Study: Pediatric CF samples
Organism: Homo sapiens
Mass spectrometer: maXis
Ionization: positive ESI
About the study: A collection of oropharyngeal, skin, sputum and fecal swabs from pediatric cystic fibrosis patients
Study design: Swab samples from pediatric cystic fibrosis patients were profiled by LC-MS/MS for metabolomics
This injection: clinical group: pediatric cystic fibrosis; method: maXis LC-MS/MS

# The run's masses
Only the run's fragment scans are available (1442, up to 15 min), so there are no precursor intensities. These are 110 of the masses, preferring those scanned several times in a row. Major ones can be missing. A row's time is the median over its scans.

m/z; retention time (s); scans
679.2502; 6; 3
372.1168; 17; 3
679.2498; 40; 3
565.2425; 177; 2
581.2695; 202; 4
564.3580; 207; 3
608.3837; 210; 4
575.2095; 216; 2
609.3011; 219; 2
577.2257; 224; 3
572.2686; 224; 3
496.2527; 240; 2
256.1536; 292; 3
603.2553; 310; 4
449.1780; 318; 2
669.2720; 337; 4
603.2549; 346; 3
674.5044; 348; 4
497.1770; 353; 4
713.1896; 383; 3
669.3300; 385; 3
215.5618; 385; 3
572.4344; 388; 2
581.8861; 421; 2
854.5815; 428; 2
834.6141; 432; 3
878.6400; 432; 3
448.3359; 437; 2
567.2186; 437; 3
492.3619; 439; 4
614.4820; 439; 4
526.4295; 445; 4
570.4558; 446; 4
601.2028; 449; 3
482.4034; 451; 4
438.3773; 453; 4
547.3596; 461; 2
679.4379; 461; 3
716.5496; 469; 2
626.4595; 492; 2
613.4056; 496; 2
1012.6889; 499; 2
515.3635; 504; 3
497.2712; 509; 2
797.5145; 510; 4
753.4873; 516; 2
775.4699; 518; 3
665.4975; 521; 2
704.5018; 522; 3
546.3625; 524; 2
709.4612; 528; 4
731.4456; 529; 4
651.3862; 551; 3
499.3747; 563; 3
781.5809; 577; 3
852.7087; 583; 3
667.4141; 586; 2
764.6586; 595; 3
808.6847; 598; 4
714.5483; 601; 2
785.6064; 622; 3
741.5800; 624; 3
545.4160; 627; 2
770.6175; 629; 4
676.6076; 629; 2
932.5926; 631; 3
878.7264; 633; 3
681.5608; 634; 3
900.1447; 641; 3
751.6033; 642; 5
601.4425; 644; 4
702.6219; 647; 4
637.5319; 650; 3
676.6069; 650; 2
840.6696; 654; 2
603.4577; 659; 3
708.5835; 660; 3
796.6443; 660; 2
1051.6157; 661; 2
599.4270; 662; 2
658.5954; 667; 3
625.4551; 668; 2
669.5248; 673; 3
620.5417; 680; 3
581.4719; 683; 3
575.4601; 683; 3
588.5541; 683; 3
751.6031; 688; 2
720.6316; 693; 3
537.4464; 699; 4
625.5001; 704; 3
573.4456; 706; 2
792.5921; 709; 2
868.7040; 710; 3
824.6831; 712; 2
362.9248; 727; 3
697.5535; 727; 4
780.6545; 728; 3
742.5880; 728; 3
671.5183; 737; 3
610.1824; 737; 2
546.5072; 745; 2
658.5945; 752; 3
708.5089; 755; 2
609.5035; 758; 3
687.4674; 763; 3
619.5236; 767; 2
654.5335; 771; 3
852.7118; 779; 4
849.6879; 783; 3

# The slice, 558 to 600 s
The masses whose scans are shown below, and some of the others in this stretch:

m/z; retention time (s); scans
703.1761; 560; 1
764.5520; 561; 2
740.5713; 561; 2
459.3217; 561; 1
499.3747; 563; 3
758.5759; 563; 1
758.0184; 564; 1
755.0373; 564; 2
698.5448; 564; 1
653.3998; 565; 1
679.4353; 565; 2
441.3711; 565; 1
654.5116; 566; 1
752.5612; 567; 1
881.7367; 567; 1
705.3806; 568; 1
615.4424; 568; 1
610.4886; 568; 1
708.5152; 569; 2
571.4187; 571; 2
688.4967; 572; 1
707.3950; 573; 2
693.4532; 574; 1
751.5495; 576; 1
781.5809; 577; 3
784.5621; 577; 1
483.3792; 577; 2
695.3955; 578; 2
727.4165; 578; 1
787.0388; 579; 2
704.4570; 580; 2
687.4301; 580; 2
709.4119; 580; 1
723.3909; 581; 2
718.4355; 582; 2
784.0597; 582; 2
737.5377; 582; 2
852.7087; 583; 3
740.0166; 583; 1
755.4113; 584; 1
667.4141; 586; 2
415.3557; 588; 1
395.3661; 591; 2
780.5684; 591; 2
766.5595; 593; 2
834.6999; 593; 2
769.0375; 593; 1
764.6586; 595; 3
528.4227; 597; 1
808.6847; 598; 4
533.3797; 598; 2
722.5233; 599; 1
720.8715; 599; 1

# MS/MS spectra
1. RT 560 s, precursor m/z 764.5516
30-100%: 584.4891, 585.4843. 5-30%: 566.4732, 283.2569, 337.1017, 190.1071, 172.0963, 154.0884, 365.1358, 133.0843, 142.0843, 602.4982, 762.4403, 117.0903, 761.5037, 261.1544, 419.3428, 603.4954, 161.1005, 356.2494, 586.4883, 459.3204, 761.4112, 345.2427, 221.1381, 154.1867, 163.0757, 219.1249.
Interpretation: Precursor loses C6H10O5 to 602.4982, C6H12O6 to 584.4891.

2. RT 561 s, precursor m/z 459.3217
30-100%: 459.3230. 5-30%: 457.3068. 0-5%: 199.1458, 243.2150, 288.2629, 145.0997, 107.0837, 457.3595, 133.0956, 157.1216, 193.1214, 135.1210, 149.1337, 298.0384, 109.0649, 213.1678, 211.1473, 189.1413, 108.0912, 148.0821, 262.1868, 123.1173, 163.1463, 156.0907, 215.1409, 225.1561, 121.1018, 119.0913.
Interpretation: Tentative composition C27H43N2O4+. A better scan would help confirm this.

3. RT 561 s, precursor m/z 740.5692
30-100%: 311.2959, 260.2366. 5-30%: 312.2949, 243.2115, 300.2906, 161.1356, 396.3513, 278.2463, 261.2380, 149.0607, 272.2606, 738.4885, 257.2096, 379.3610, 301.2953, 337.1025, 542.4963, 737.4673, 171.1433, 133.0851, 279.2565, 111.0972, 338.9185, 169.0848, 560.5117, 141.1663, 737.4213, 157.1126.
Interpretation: Tentative composition C42H78NO9+. A better scan would help confirm this.

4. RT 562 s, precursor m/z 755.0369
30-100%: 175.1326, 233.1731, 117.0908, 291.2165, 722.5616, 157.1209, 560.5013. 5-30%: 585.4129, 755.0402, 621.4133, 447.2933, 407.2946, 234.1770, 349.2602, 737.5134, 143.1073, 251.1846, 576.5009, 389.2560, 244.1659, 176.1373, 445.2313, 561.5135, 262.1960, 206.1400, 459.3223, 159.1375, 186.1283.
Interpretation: By mass alone: 159.1375 C9H19O2+, 117.0908 C6H13O2+.

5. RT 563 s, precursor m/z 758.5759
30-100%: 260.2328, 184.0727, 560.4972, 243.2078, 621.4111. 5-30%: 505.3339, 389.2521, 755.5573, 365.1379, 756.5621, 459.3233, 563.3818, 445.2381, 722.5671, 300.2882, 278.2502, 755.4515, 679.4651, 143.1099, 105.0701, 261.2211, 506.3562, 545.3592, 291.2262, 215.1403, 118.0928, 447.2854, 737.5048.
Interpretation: By mass alone: 105.0701 C8H9+.

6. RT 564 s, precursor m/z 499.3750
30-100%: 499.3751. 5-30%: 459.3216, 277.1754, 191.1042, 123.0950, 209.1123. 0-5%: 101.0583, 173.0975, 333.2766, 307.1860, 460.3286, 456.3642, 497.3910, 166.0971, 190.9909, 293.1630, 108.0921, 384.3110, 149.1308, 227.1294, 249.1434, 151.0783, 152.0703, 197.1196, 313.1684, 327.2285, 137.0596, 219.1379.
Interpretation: Tentative composition C30H52NaO4+.

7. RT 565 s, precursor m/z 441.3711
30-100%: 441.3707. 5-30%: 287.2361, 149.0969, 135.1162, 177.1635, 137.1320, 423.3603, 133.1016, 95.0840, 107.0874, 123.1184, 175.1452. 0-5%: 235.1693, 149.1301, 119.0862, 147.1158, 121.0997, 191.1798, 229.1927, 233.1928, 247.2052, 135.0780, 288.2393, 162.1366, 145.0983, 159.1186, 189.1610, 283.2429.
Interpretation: Tentatively 11-oxo-alpha-amyrin, CC1CCC2(C)CCC3(C)C(=CC(=O)C4C5(C)CCC(O)C(C)(C)C5CCC43C)C2C1C or a related isomer (C30H48O2, [M+H]+).

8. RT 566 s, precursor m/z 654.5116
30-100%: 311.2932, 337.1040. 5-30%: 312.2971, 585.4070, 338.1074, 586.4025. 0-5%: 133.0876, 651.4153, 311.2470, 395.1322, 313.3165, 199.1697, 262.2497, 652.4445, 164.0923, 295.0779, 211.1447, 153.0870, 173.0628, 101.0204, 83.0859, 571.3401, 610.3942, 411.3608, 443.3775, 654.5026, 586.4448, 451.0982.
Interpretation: Ion C34H72NO10+, likely [M+NH4]+ of C34H68O10; structure open.
Structure candidates for C34H68O10 [M+NH4]+, most likely first:
  CCCCCCCCCCCCCCCCCC(=O)OCCOCCOCCOCCOCCOCCOCCOCCO (0.38)
  other (0.62)
Peak assignments:
  199.1697: C12H23O2+
  311.2932: C20H39O2+

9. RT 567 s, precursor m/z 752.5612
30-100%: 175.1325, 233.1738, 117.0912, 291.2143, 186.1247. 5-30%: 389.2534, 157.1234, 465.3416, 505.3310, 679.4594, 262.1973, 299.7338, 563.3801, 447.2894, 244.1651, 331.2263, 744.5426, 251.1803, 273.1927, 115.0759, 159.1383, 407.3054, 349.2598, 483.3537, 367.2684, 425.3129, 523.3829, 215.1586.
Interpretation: Tentative composition C43H79NO7P+. A better scan would help confirm this.
Peak assignments:
  115.0759: C6H11O2+
  117.0912: C6H13O2+
  159.1383: C9H19O2+
  175.1325: C9H19O3+
  233.1738: C12H25O4+
  331.2263: C21H31O3+
  349.2598: C21H35NO3+•
  447.2894: C26H42NO3P+•
  505.3310: C29H48NO4P+•

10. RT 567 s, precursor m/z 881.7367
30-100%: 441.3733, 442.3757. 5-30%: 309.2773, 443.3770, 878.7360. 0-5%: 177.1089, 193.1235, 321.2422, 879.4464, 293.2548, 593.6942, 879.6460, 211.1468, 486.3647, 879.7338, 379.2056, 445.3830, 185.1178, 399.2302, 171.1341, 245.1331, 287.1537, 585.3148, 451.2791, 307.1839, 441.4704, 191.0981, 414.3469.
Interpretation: Elutes with scan 7, and together they fit one molecule, C30H48O2, as [M+H]+ there and [2M+H]+ here. So this ion is probably C60H97O4+.
Peak assignments:
  309.2773: C20H37O2+
  441.3733: C30H49O2+

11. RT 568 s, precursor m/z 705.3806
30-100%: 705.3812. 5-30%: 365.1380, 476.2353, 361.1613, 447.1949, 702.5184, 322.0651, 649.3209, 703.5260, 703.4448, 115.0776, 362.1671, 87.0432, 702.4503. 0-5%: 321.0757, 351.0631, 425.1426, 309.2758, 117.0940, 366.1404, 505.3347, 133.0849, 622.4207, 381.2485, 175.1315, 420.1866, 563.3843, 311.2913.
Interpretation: Tentative composition C36H58NaO12+.
Peak assignments:
  87.0432: C4H7O2+
  133.0849: C6H13O3+
  175.1315: C9H19O3+
  309.2758: C18H38NaO2+
  321.0757: C19H13O5+
  322.0651: C13H15NaO8+•
  361.1613: C18H26NaO6+
  365.1380: C22H21O5+
  381.2485: C18H37O8+
  476.2353: C24H37NaO8+•
  649.3209: C32H50NaO12+
  705.3812: C36H58NaO12+ (precursor)

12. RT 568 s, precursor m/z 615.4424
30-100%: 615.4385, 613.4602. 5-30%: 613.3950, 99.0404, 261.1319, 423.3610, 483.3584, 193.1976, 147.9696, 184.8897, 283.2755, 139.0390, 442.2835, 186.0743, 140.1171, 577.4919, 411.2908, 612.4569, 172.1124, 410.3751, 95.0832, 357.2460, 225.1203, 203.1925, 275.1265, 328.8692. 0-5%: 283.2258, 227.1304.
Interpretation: By mass alone: 172.1124 C12H14N+, 140.1171 C7H14N3+, 139.0390 C7H7O3+.

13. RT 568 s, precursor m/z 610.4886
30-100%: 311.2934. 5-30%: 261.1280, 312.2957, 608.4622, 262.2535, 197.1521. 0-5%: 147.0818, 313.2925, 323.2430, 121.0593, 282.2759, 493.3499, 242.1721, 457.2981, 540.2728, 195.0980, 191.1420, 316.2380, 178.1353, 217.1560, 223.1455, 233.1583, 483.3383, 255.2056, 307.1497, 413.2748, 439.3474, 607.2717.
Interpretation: Ion C32H68NO9+, likely [M+NH4]+ of C32H64O9; structure open. Likely class: Fatty Acyls. A better scan would help confirm this.
Structure candidates for C32H64O9 [M+NH4]+, most likely first:
  CCCCCCCCCCCCCCCCCC(=O)OCCOCCOCCOCCOCCOCCOCCO (0.46)
  other (0.54)
Peak assignments:
  197.1521: C12H21O2+
  262.2535: C18H32N+
  311.2934: C20H39O2+
  323.2430: C16H35O6+

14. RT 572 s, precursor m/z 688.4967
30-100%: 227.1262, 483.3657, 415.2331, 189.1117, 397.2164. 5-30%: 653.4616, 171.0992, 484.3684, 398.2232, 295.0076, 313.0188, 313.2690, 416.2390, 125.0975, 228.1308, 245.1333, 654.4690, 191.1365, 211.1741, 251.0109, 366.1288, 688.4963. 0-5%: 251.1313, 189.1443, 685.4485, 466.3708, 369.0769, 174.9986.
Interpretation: Tentative composition C37H70NO10+.
Peak assignments:
  189.1117: C9H17O4+
  227.1262: C12H19O4+
  415.2331: C21H35O8+
  466.3708: C24H52NO7+
  483.3657: C28H51O6+
  653.4616: C37H65O9+
  688.4963: C37H70NO10+ (precursor)

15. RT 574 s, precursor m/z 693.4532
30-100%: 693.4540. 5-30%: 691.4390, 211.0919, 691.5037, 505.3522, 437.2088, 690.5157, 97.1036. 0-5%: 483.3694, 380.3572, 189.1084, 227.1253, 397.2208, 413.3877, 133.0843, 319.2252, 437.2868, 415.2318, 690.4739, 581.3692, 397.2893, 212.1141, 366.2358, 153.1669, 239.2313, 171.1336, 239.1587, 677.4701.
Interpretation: Composition C37H66NaO10+; not identified further. A better scan would help confirm this.

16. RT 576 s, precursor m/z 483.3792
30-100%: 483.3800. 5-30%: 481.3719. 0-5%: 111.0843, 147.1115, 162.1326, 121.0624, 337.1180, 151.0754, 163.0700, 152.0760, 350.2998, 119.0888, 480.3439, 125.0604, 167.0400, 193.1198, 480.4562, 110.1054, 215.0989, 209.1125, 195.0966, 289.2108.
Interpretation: Tentative composition C30H52NaO3+. A better scan would help confirm this.

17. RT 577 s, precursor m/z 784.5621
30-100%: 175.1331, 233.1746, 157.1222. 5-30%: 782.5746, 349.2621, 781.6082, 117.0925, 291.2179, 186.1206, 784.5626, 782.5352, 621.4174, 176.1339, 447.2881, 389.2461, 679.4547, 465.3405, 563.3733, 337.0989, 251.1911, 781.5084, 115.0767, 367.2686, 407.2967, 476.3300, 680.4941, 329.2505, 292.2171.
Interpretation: By mass alone: 157.1222 C9H17O2+.

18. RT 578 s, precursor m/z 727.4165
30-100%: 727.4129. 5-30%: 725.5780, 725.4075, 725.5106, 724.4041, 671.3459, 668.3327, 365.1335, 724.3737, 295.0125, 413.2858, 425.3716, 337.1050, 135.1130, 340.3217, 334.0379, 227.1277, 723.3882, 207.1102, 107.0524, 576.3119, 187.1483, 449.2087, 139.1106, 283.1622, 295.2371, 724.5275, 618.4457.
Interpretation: Unassigned.

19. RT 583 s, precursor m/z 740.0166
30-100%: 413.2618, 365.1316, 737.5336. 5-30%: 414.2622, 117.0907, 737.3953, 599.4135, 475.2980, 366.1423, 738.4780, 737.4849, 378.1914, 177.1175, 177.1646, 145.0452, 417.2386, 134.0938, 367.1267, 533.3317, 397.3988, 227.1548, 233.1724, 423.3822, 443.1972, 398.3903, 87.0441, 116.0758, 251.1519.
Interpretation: By mass alone: 117.0907 C6H13O2+, 87.0441 C4H7O2+.

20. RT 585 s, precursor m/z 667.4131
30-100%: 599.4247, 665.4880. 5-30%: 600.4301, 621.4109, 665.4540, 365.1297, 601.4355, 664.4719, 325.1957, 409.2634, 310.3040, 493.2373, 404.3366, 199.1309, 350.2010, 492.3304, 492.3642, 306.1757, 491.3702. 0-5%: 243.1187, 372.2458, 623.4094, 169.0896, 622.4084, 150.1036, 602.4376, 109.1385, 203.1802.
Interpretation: Tentative composition C38H60NaO8+. A better scan would help confirm this.
Peak assignments:
  199.1309: C9H20NaO3+
  243.1187: C10H20NaO5+
  325.1957: C25H25+
  621.4109: C37H58NaO6+

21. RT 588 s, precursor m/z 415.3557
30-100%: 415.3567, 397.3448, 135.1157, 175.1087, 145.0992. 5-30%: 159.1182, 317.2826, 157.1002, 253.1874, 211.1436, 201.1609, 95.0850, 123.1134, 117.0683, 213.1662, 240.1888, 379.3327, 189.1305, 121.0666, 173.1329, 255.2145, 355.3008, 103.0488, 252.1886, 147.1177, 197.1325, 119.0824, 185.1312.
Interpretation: Composition C28H47O2+; not identified further.

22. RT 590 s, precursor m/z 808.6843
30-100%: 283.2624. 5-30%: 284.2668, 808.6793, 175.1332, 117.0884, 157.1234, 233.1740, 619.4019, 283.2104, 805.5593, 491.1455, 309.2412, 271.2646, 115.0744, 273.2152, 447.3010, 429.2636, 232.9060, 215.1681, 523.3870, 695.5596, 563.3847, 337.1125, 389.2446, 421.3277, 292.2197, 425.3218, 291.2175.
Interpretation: Tentatively CCCCCCCCCCCCCCCC(=O)OCCOCCOCCOCCOCCOCCOCCOCCOCCCCCCCCCCCCC or a related isomer (C45H90O10, [M+NH4]+). A better scan would help confirm this.
Peak assignments:
  115.0744: C6H11O2+
  175.1332: C9H19O3+
  233.1740: C12H25O4+
  283.2624: C18H35O2+
  309.2412: C19H33O3+
  808.6793: C45H94NO10+ (precursor)

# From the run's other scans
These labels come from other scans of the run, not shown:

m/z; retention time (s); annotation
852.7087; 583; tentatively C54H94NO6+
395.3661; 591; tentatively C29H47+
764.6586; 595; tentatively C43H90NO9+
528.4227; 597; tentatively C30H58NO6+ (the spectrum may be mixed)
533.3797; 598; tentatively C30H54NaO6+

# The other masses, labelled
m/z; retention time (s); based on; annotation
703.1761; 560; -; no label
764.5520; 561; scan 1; no label
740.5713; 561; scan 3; tentatively C42H78NO9+
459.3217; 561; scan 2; tentatively C27H43N2O4+
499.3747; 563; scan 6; tentatively C30H52NaO4+
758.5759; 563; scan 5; no label
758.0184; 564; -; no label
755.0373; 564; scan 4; no label
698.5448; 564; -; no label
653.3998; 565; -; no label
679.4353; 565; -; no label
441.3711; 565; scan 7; tentatively 11-oxo-alpha-amyrin or an isomer, C30H48O2 [M+H]+
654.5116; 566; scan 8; probably C34H68O10 [M+NH4]+
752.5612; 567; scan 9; tentatively C43H79NO7P+
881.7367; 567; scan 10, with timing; probably [2M+H]+ of the molecule that gives 441.3711 (tentatively 11-oxo-alpha-amyrin or an isomer)
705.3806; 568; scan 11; tentatively C36H58NaO12+
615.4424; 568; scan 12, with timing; probably [M+Na]+ of the molecule that gives 610.4886 (C32H64O9)
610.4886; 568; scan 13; probably C32H64O9 [M+NH4]+
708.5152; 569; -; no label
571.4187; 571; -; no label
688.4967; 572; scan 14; tentatively C37H70NO10+
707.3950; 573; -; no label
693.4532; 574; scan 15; probably C37H66NaO10+
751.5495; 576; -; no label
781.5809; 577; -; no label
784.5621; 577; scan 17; no label
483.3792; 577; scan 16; tentatively C30H52NaO3+
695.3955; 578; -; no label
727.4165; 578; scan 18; no label
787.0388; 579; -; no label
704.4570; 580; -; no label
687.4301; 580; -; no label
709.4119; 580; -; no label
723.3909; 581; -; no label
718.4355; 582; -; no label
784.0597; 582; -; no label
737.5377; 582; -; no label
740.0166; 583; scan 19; no label
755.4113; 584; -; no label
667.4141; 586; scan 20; tentatively C38H60NaO8+
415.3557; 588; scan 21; probably C28H47O2+
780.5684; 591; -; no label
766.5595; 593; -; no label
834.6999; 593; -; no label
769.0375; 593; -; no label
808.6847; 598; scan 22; tentatively CCCCCCCCCCCCCCCC(=O)OCCOCCOCCOCCOCCOCCOCCOCCOCCCCCCCCCCCCC or an isomer, C45H90O10 [M+NH4]+, usually a lab contaminant
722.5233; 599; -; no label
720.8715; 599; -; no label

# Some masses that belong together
- At 565 s, 2 masses probably come from one molecule, tentatively 11-oxo-alpha-amyrin or an isomer (C30H48O2): 441.3711 [M+H]+ and 881.7367 [2M+H]+.
- At 568 s, 2 masses probably come from one molecule, C32H64O9: 610.4886 [M+NH4]+ and 615.4424 [M+Na]+.